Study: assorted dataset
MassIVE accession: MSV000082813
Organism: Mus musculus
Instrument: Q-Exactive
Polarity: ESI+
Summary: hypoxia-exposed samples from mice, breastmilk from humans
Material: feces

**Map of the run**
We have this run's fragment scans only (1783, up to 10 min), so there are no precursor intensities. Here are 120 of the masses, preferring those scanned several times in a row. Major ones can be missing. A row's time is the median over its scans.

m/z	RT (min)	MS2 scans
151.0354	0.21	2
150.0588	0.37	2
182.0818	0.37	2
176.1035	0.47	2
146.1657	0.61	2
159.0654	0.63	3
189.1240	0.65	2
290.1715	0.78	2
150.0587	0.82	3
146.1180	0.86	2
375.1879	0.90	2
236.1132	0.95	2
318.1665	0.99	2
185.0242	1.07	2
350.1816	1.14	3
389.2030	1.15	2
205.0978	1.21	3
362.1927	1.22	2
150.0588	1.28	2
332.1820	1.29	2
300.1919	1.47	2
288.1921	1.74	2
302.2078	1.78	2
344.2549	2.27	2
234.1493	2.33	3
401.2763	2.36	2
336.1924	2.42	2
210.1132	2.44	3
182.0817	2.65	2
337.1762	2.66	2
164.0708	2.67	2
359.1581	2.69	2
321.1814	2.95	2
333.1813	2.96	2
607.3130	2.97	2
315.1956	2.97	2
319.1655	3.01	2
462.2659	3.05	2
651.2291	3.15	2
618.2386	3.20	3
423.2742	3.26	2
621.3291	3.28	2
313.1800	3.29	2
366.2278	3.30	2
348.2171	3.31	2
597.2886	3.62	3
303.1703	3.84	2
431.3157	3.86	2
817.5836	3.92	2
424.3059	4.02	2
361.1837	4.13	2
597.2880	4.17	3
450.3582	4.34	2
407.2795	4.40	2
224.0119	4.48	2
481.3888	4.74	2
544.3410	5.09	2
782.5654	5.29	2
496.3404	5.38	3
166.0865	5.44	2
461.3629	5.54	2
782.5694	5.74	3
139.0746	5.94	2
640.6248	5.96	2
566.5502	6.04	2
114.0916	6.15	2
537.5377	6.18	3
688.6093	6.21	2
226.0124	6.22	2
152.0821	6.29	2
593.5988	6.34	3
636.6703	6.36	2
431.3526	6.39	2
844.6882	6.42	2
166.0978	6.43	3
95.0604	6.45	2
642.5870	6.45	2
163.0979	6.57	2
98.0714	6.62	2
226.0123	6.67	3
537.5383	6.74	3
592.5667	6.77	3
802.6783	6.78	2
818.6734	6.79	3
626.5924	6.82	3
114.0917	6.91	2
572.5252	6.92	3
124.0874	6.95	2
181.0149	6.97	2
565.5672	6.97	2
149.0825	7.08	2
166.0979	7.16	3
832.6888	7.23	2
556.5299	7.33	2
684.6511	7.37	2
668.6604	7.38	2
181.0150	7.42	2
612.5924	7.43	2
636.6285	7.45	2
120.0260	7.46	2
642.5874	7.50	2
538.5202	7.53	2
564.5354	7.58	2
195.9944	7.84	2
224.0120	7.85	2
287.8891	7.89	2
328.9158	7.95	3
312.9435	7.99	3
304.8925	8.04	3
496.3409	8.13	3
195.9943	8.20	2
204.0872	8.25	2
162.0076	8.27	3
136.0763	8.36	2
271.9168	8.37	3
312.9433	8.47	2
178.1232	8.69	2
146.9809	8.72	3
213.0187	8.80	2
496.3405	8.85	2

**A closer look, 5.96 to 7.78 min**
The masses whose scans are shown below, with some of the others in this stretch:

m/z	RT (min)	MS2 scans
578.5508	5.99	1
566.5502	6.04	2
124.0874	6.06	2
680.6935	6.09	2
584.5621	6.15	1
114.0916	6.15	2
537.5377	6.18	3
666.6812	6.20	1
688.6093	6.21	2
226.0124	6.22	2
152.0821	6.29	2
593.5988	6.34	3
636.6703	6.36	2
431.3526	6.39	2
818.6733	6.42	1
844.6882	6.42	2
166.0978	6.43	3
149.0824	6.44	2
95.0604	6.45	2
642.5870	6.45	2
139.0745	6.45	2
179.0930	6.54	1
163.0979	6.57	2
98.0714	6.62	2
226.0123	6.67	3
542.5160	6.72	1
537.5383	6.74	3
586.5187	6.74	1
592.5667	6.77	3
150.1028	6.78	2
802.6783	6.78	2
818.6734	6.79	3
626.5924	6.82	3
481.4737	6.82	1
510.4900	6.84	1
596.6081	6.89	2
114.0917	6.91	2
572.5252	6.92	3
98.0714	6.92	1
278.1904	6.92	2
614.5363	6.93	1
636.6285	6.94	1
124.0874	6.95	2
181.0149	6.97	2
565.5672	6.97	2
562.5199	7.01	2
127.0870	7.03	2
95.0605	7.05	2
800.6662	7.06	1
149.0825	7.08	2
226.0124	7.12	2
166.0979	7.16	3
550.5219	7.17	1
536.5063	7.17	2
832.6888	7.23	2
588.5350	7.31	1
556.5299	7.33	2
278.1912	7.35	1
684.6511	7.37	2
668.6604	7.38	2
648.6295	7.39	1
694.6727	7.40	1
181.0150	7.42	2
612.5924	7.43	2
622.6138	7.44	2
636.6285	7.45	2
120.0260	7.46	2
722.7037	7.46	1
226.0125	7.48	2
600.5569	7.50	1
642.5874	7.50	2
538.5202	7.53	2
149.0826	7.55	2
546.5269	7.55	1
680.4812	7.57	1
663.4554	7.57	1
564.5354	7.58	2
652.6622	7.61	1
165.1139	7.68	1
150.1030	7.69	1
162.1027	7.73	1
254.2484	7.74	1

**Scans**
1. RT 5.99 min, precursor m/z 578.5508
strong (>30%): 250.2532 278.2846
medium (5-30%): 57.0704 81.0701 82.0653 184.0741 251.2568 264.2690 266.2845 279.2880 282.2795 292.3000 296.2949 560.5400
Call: Ion C37H72NO3+, likely [M+H]+ of C37H71NO3; structure open. Class: Sphingolipids.
Annotated peaks: 57.0704 C4H9+ | 81.0701 C6H9+ | 82.0653 C5H8N+ | 250.2532 C17H32N+ | 264.2690 C18H34N+ | 266.2845 C18H36N+ | 278.2846 C19H36N+ | 282.2795 C18H36NO+ | 292.3000 C20H38N+ | 296.2949 C19H38NO+ | 560.5400 C37H70NO2+ loss of H2O

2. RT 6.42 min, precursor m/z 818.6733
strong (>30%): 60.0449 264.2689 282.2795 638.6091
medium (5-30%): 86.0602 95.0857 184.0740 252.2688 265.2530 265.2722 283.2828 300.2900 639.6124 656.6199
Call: Ion C46H92NO10+, likely [M+H]+ of C46H91NO10; structure open. Class: Sphingolipids.
Annotated peaks: 60.0449 C2H6NO+ | 86.0602 C4H8NO+ | 95.0857 C7H11+ | 252.2688 C17H34N+ | 264.2689 C18H34N+ | 265.2530 C18H33O+ | 282.2795 C18H36NO+ | 300.2900 C18H38NO2+ | 638.6091 C40H80NO4+ | 656.6199 C40H82NO5+

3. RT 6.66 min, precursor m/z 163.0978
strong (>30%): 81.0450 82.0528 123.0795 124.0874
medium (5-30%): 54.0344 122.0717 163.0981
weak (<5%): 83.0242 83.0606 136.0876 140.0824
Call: The ion is C8H11N4+.
Annotated peaks: 54.0344 C3H4N+ | 81.0450 C4H5N2+ loss of C4H6N2 | 83.0606 C4H7N2+ loss of C4H4N2 | 122.0717 C6H8N3+ loss of C2H3N | 123.0795 C6H9N3+• | 124.0874 C6H10N3+ loss of C2HN | 163.0981 precursor

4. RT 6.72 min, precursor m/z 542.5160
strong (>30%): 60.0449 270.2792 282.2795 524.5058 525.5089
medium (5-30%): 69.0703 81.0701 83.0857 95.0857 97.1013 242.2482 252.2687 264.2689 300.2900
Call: Ion C33H68NO4+, likely [M+H]+ of C33H67NO4; structure open. Class: Sphingolipids.
Annotated peaks: 60.0449 C2H6NO+ | 69.0703 C5H9+ | 81.0701 C6H9+ | 83.0857 C6H11+ | 95.0857 C7H11+ | 97.1013 C7H13+ | 242.2482 C15H32NO+ | 252.2687 C17H34N+ | 264.2689 C18H34N+ | 270.2792 C17H36NO+ | 282.2795 C18H36NO+ | 300.2900 C18H38NO2+ | 524.5058 C33H66NO3+ loss of H2O

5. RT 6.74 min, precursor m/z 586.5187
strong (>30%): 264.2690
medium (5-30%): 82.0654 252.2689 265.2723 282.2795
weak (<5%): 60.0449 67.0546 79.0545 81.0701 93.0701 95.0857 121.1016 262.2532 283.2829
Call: Ion C38H68NO3+, likely [M+H]+ of C38H67NO3; structure open.
Annotated peaks: 82.0654 C5H8N+ | 95.0857 C7H11+ | 252.2689 C17H34N+ | 264.2690 C18H34N+ | 282.2795 C18H36NO+

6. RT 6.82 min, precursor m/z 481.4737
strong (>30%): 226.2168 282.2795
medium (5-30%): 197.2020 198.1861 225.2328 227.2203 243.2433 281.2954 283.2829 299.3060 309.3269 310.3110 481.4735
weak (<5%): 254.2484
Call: Ion C30H61N2O2+, likely [M+H]+ of C30H60N2O2; structure open.
Annotated peaks: 197.2020 C12H25N2+ | 198.1861 C12H24NO+ | 225.2328 C14H29N2+ | 226.2168 C14H28NO+ | 243.2433 C14H31N2O+ | 254.2484 C16H32NO+ | 281.2954 C18H37N2+ | 282.2795 C18H36NO+ | 299.3060 C18H39N2O+ | 309.3269 C20H41N2+ | 310.3110 C20H40NO+ | 481.4735 precursor
Structure candidates for C30H60N2O2 [M+H]+, most likely first: CCCCCCCCCCCCCCCC(=O)NCCNC(=O)CCCCCCCCCCC (in silico) 0.18 | other 0.82

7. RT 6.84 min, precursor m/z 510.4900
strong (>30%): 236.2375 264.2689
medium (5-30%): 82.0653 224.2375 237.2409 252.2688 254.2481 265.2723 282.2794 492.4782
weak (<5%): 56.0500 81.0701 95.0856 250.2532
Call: Cer 32:1;O2, C32H63NO3, [M+H]+; ceramide by its class-specific fragments.
Annotated peaks: 81.0701 C6H9+ | 82.0653 C5H8N+ | 224.2375 C15H30N+ | 236.2375 C16H30N+ | 252.2688 C17H34N+ | 254.2481 C16H32NO+ | 264.2689 C18H34N+ | 282.2794 C18H36NO+ | 492.4782 C32H62NO2+ loss of H2O

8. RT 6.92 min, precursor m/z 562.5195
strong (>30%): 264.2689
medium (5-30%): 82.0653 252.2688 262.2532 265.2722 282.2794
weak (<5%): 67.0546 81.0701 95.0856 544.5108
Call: Fragments are those of a ceramide. Mass fits Cer 18:1;O2/18:2, C36H67NO3, as [M+H]+.
Annotated peaks: 82.0653 C5H8N+ | 252.2688 C17H34N+ | 262.2532 C18H32N+ | 264.2689 C18H34N+ | 282.2794 C18H36NO+

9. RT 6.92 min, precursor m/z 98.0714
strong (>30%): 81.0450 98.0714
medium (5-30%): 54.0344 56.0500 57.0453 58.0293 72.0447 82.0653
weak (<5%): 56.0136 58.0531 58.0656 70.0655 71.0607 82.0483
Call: The ion is C4H8N3+.
Annotated peaks: 54.0344 C3H4N+ loss of CH4N2 | 56.0500 C3H6N+ loss of CH2N2 | 57.0453 C2H5N2+ loss of C2H3N | 58.0656 C3H8N+ loss of CN2 | 71.0607 C3H7N2+ loss of HCN | 81.0450 C4H5N2+ loss of NH3 | 98.0714 precursor

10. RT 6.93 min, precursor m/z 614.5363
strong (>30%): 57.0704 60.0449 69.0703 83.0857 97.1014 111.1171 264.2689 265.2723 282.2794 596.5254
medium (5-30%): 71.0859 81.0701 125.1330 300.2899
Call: The ion is C36H72NO6+.
Annotated peaks: 57.0704 C4H9+ | 60.0449 C2H6NO+ | 69.0703 C5H9+ | 71.0859 C5H11+ | 81.0701 C6H9+ | 83.0857 C6H11+ | 97.1014 C7H13+ | 111.1171 C8H15+ | 125.1330 C9H17+ | 264.2689 C18H34N+ | 282.2794 C18H36NO+ | 300.2899 C18H38NO2+ | 596.5254 C36H70NO5+ loss of H2O

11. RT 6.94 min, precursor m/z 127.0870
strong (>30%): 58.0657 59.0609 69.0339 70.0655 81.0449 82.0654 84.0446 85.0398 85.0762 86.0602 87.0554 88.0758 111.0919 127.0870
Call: The ion is C6H11N2O+.
Annotated peaks: 58.0657 C3H8N+ loss of C3H3NO | 59.0609 C2H7N2+ loss of C4H4O | 69.0339 C4H5O+ loss of C2H6N2 | 70.0655 C4H8N+ loss of C2H3NO | 81.0449 C4H5N2+ loss of C2H6O | 82.0654 C5H8N+ loss of CH3NO | 84.0446 C4H6NO+ loss of C2H5N | 85.0398 C3H5N2O+ loss of C3H6 | 85.0762 C4H9N2+ loss of C2H2O | 86.0602 C4H8NO+ loss of C2H3N | 87.0554 C3H7N2O+ loss of C3H4 | 88.0758 C4H10NO+ loss of C2HN | 127.0870 precursor

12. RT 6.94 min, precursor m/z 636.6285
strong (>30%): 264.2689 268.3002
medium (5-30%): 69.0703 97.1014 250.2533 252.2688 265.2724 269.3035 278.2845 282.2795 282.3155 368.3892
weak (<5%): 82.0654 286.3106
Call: Lipid: Cer 18:1;O2/23:0 (C41H81NO3, [M+H]+).
Annotated peaks: 69.0703 C5H9+ | 82.0654 C5H8N+ | 97.1014 C7H13+ | 250.2533 C17H32N+ | 252.2688 C17H34N+ | 264.2689 C18H34N+ | 268.3002 C18H38N+ | 278.2845 C19H36N+ | 282.2795 C18H36NO+ | 282.3155 C19H40N+ | 286.3106 C18H40NO+ | 368.3892 C24H50NO+

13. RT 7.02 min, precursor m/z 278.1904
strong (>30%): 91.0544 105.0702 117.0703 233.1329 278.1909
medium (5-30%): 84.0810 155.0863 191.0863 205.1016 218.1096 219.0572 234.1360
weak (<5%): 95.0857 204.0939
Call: The ion is C20H24N+. Class: Dibenzocycloheptenes.
Annotated peaks: 84.0810 C5H10N+ | 91.0544 C7H7+ | 95.0857 C7H11+ | 105.0702 C8H9+ | 117.0703 C9H9+ | 155.0863 C12H11+ | 191.0863 C15H11+ loss of C5H13N | 205.1016 C16H13+ loss of C4H11N | 218.1096 C17H14+• | 233.1329 C18H17+ loss of C2H7N | 278.1909 precursor

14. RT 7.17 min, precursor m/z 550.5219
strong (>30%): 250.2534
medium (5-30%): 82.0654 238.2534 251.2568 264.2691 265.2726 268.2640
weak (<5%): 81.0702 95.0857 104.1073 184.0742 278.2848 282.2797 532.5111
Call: Ion C35H68NO3+, likely [M+H]+ of C35H67NO3; structure open. Class: Sphingolipids.
Annotated peaks: 82.0654 C5H8N+ | 238.2534 C16H32N+ | 250.2534 C17H32N+ | 264.2691 C18H34N+ | 268.2640 C17H34NO+

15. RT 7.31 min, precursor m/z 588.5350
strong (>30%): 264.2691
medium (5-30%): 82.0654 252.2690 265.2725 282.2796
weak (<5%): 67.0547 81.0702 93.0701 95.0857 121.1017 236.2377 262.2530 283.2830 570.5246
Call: Ion C38H70NO3+, likely [M+H]+ of C38H69NO3; structure open. Class: Sphingolipids.
Annotated peaks: 82.0654 C5H8N+ | 252.2690 C17H34N+ | 264.2691 C18H34N+ | 282.2796 C18H36NO+

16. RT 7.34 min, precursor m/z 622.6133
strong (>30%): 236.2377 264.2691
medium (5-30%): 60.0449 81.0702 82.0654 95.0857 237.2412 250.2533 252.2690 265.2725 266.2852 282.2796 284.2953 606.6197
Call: Fragments are those of a ceramide. Mass fits Cer 40:1;O2, C40H79NO3, as [M+H]+.
Annotated peaks: 60.0449 C2H6NO+ | 81.0702 C6H9+ | 82.0654 C5H8N+ | 95.0857 C7H11+ | 236.2377 C16H30N+ | 250.2533 C17H32N+ | 252.2690 C17H34N+ | 264.2691 C18H34N+ | 266.2852 C18H36N+ | 282.2796 C18H36NO+ | 284.2953 C18H38NO+

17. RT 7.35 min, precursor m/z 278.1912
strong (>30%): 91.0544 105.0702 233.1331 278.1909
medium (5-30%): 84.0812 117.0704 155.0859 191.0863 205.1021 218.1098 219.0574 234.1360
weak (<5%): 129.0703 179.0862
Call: The ion is C20H24N+. Class: Dibenzocycloheptenes.
Annotated peaks: 84.0812 C5H10N+ | 91.0544 C7H7+ | 105.0702 C8H9+ | 117.0704 C9H9+ | 129.0703 C10H9+ | 155.0859 C12H11+ | 179.0862 C14H11+ loss of C6H13N | 191.0863 C15H11+ loss of C5H13N | 205.1021 C16H13+ loss of C4H11N | 218.1098 C17H14+• | 233.1331 C18H17+ loss of C2H7N | 278.1909 precursor

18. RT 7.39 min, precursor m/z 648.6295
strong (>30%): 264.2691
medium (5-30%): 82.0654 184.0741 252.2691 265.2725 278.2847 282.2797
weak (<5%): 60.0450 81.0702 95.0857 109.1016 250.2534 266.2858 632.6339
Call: Cer 18:1;O2/24:1, C42H81NO3, [M+H]+; ceramide by its class-specific fragments.
Annotated peaks: 82.0654 C5H8N+ | 252.2691 C17H34N+ | 264.2691 C18H34N+ | 278.2847 C19H36N+ | 282.2797 C18H36NO+

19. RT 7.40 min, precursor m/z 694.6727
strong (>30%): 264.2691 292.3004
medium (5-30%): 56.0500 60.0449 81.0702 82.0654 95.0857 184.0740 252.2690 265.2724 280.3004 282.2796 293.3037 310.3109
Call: Ion C44H88NO4+, likely [M+H]+ of C44H87NO4; structure open. Class: Sphingolipids.
Annotated peaks: 56.0500 C3H6N+ | 60.0449 C2H6NO+ | 81.0702 C6H9+ | 82.0654 C5H8N+ | 95.0857 C7H11+ | 252.2690 C17H34N+ | 264.2691 C18H34N+ | 280.3004 C19H38N+ | 282.2796 C18H36NO+ | 292.3004 C20H38N+ | 310.3109 C20H40NO+

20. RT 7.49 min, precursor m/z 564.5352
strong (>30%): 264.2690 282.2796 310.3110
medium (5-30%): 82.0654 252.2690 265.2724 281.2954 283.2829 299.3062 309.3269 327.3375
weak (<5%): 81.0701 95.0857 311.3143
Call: ceramide; Cer 18:1;O2/18:1; C36H69NO3; [M+H]+.
Annotated peaks: 82.0654 C5H8N+ | 252.2690 C17H34N+ | 264.2690 C18H34N+ | 282.2796 C18H36NO+ | 310.3110 C20H40NO+

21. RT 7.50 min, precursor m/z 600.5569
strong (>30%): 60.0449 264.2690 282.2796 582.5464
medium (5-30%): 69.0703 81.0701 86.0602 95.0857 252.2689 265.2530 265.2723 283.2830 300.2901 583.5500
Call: The ion is C36H74NO5+.
Annotated peaks: 60.0449 C2H6NO+ | 69.0703 C5H9+ | 81.0701 C6H9+ | 86.0602 C4H8NO+ | 95.0857 C7H11+ | 252.2689 C17H34N+ | 264.2690 C18H34N+ | 265.2530 C18H33O+ | 282.2796 C18H36NO+ | 300.2901 C18H38NO2+ | 582.5464 C36H72NO4+ loss of H2O

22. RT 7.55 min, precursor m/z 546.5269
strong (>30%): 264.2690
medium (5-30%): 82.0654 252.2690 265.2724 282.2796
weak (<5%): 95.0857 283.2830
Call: Comes out with scan 20, and the two masses fit one molecule, C36H69NO3, as [M+H]+ there and [M+H-H2O]+ here. ceramide; Cer 18:1;O2/18:1; C36H69NO3; [M+H-H2O]+.
Annotated peaks: 82.0654 C5H8N+ | 252.2690 C17H34N+ | 264.2690 C18H34N+ | 282.2796 C18H36NO+

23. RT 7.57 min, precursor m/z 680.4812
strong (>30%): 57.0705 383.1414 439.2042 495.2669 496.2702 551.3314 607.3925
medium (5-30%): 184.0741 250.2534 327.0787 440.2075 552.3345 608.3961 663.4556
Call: The ion is C42H67NO4P+. Class: Organic phosphoric acids and derivatives.
Annotated peaks: 57.0705 C4H9+ | 184.0741 C5H15NO4P+ | 250.2534 C17H32N+ | 327.0787 C18H16O4P+ | 383.1414 C22H24O4P+ | 439.2042 C26H32O4P+ | 495.2669 C30H40O4P+ | 551.3314 C34H48O4P+ | 607.3925 C38H56O4P+ loss of C4H11N | 663.4556 C42H64O4P+ loss of NH3

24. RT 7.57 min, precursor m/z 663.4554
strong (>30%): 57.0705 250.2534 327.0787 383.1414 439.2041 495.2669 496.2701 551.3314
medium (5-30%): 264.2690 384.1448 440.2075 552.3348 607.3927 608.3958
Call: Tentative: Tris(2,4-di-tert-butylphenyl)phosphate (C42H63O4P, [M+H]+), CC(C)(C)c1cc(C(C)(C)C)ccc1OP(=O)(Oc1ccc(C(C)(C)C)cc1C(C)(C)C)Oc1ccc(C(C)(C)C)cc1C(C)(C)C, or a close isomer. Belongs to Organic acids and derivatives > Organic phosphoric acids and derivatives.
Annotated peaks: 327.0787 C18H16O4P+ | 383.1414 C22H24O4P+ | 439.2041 C26H32O4P+ | 495.2669 C30H40O4P+ | 551.3314 C34H48O4P+ | 607.3927 C38H56O4P+ loss of C4H8

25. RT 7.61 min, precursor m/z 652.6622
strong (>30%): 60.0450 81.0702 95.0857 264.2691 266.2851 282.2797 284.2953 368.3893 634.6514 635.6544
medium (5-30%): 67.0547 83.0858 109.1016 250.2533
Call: [M+H]+ of Cer 42:0;O2, C42H85NO3.
Annotated peaks: 60.0450 C2H6NO+ | 67.0547 C5H7+ | 81.0702 C6H9+ | 83.0858 C6H11+ | 95.0857 C7H11+ | 109.1016 C8H13+ | 250.2533 C17H32N+ | 264.2691 C18H34N+ | 266.2851 C18H36N+ | 282.2797 C18H36NO+ | 284.2953 C18H38NO+ | 368.3893 C24H50NO+ | 634.6514 C42H84NO2+ loss of H2O

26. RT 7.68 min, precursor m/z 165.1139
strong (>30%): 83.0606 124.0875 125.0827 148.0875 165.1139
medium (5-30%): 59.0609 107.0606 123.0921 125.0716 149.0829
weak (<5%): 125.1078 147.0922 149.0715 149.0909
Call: The ion is C8H13N4+.
Annotated peaks: 59.0609 C2H7N2+ | 83.0606 C4H7N2+ loss of C4H6N2 | 107.0606 C6H7N2+ loss of C2H6N2 | 123.0921 C7H11N2+ loss of CH2N2 | 124.0875 C6H10N3+ loss of C2H3N | 125.0827 C5H9N4+ loss of C3H4 | 125.1078 C7H13N2+ loss of CN2 | 148.0875 C8H10N3+ loss of NH3 | 149.0829 C7H9N4+ loss of CH4 | 165.1139 precursor

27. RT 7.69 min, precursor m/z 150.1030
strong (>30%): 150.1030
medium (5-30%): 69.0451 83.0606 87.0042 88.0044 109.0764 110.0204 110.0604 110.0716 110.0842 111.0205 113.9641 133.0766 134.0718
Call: The ion is C8H12N3+.
Annotated peaks: 69.0451 C3H5N2+ loss of C5H7N | 83.0606 C4H7N2+ loss of C4H5N | 109.0764 C6H9N2+ loss of C2H3N | 110.0716 C5H8N3+ loss of C3H4 | 133.0766 C8H9N2+ loss of NH3 | 134.0718 C7H8N3+ loss of CH4 | 150.1030 precursor

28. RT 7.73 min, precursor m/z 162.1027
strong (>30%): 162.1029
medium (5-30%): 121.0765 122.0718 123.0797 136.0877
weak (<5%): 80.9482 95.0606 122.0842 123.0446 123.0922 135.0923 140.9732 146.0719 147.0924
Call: Ion formula probably C9H12N3+.
Annotated peaks: 95.0606 C5H7N2+ loss of C4H5N | 121.0765 C7H9N2+ loss of C2H3N | 122.0718 C6H8N3+ loss of C3H4 | 122.0842 C7H10N2+• | 123.0797 C6H9N3+• | 123.0922 C7H11N2+ loss of C2HN | 135.0923 C8H11N2+ loss of HCN | 136.0877 C7H10N3+ loss of C2H2 | 146.0719 C8H8N3+ loss of CH4 | 162.1029 precursor

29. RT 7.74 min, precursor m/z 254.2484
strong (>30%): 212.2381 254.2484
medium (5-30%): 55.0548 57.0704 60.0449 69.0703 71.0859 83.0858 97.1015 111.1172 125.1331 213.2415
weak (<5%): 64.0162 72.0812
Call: Ion C16H32NO+, likely [M+H]+ of C16H31NO; structure open.
Annotated peaks: 55.0548 C4H7+ | 57.0704 C4H9+ | 60.0449 C2H6NO+ | 69.0703 C5H9+ | 71.0859 C5H11+ | 72.0812 C4H10N+ | 83.0858 C6H11+ | 97.1015 C7H13+ | 111.1172 C8H15+ | 125.1331 C9H17+ | 212.2381 C14H30N+ loss of C2H2O | 254.2484 precursor

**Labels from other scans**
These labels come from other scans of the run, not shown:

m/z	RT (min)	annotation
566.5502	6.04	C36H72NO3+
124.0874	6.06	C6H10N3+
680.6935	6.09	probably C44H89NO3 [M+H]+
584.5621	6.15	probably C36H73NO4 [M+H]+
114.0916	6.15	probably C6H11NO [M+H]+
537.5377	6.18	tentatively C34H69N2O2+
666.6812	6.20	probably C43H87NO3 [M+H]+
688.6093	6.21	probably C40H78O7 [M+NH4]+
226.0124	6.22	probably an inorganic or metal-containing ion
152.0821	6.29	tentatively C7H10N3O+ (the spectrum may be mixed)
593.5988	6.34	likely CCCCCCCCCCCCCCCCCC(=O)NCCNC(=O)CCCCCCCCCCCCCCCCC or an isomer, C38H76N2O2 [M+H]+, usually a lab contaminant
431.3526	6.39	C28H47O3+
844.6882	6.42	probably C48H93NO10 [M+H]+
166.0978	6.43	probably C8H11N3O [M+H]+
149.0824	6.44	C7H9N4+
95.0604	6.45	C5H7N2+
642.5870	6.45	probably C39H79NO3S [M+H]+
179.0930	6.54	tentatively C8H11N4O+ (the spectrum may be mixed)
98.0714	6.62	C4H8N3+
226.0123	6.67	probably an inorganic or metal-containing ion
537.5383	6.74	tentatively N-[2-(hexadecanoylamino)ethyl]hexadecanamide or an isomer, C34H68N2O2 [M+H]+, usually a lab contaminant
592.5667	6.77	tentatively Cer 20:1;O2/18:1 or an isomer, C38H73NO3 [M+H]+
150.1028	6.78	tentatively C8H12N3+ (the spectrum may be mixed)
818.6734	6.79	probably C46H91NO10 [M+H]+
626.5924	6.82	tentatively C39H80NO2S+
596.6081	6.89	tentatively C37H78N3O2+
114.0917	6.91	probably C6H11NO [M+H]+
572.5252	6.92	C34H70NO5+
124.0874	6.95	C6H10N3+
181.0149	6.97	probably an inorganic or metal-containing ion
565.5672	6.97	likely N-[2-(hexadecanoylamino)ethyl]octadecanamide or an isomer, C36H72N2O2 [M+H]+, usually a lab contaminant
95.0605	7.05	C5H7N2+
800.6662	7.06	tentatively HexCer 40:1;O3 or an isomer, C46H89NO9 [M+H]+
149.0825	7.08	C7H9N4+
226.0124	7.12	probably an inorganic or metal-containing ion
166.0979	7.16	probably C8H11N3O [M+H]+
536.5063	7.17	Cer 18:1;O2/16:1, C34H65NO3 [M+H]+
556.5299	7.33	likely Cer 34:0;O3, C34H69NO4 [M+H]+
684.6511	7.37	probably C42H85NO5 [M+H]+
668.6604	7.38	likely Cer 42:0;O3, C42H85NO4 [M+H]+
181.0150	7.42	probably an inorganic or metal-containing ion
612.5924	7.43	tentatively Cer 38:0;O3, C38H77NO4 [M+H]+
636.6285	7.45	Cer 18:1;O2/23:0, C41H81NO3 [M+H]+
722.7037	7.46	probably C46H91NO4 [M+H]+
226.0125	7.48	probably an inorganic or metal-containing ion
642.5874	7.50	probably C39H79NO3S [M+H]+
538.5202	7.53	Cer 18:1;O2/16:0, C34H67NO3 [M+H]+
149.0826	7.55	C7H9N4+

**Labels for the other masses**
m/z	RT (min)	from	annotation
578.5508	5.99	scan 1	probably C37H71NO3 [M+H]+
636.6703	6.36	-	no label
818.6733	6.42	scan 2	probably C46H91NO10 [M+H]+
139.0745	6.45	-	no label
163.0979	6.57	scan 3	C8H11N4+
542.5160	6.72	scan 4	probably C33H67NO4 [M+H]+
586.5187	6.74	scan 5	probably C38H67NO3 [M+H]+
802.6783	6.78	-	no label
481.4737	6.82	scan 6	probably C30H60N2O2 [M+H]+
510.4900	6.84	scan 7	Cer 32:1;O2, C32H63NO3 [M+H]+
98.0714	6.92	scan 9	C4H8N3+
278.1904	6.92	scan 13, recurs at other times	C20H24N+ (perhaps background, or a peak's tail)
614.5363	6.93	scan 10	C36H72NO6+
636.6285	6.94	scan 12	Cer 18:1;O2/23:0, C41H81NO3 [M+H]+
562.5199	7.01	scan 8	Cer 18:1;O2/18:2, C36H67NO3 [M+H]+
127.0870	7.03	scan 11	C6H11N2O+
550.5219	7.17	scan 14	probably C35H67NO3 [M+H]+
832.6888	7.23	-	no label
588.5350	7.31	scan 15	probably C38H69NO3 [M+H]+
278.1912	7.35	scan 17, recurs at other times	C20H24N+ (perhaps background, or a peak's tail)
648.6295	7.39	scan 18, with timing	Cer 18:1;O2/24:1, C42H81NO3 [M+H]+, though it may just be [M+H-2H2O]+ of the molecule that gives 684.6511 (C42H85NO5)
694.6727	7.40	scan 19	probably C44H87NO4 [M+H]+
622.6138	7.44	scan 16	Cer 40:1;O2, C40H79NO3 [M+H]+
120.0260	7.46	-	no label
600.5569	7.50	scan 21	C36H74NO5+
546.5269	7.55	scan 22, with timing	probably [M+H-H2O]+ of the molecule that gives 564.5354 (Cer 18:1;O2/18:1)
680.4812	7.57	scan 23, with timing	probably [M+NH4]+ of the molecule that gives 663.4554 (tentatively Tris(2,4-di-tert-butylphenyl)phosphate or an isomer), usually a lab contaminant
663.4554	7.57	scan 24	tentatively Tris(2,4-di-tert-butylphenyl)phosphate or an isomer, C42H63O4P [M+H]+, usually a lab contaminant
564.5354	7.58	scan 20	Cer 18:1;O2/18:1, C36H69NO3 [M+H]+
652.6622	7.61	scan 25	Cer 42:0;O2, C42H85NO3 [M+H]+
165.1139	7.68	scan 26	C8H13N4+
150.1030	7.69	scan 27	C8H12N3+
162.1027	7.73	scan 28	tentatively C9H12N3+
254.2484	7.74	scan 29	probably C16H31NO [M+H]+

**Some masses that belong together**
- At 7.57 min, 2 masses probably come from one molecule, tentatively Tris(2,4-di-tert-butylphenyl)phosphate or an isomer (C42H63O4P), usually a lab contaminant: 663.4554 [M+H]+ and 680.4812 [M+NH4]+.
- At 7.58 min, 2 masses probably come from one molecule, Cer 18:1;O2/18:1 (C36H69NO3): 564.5354 [M+H]+ and 546.5269 [M+H-H2O]+.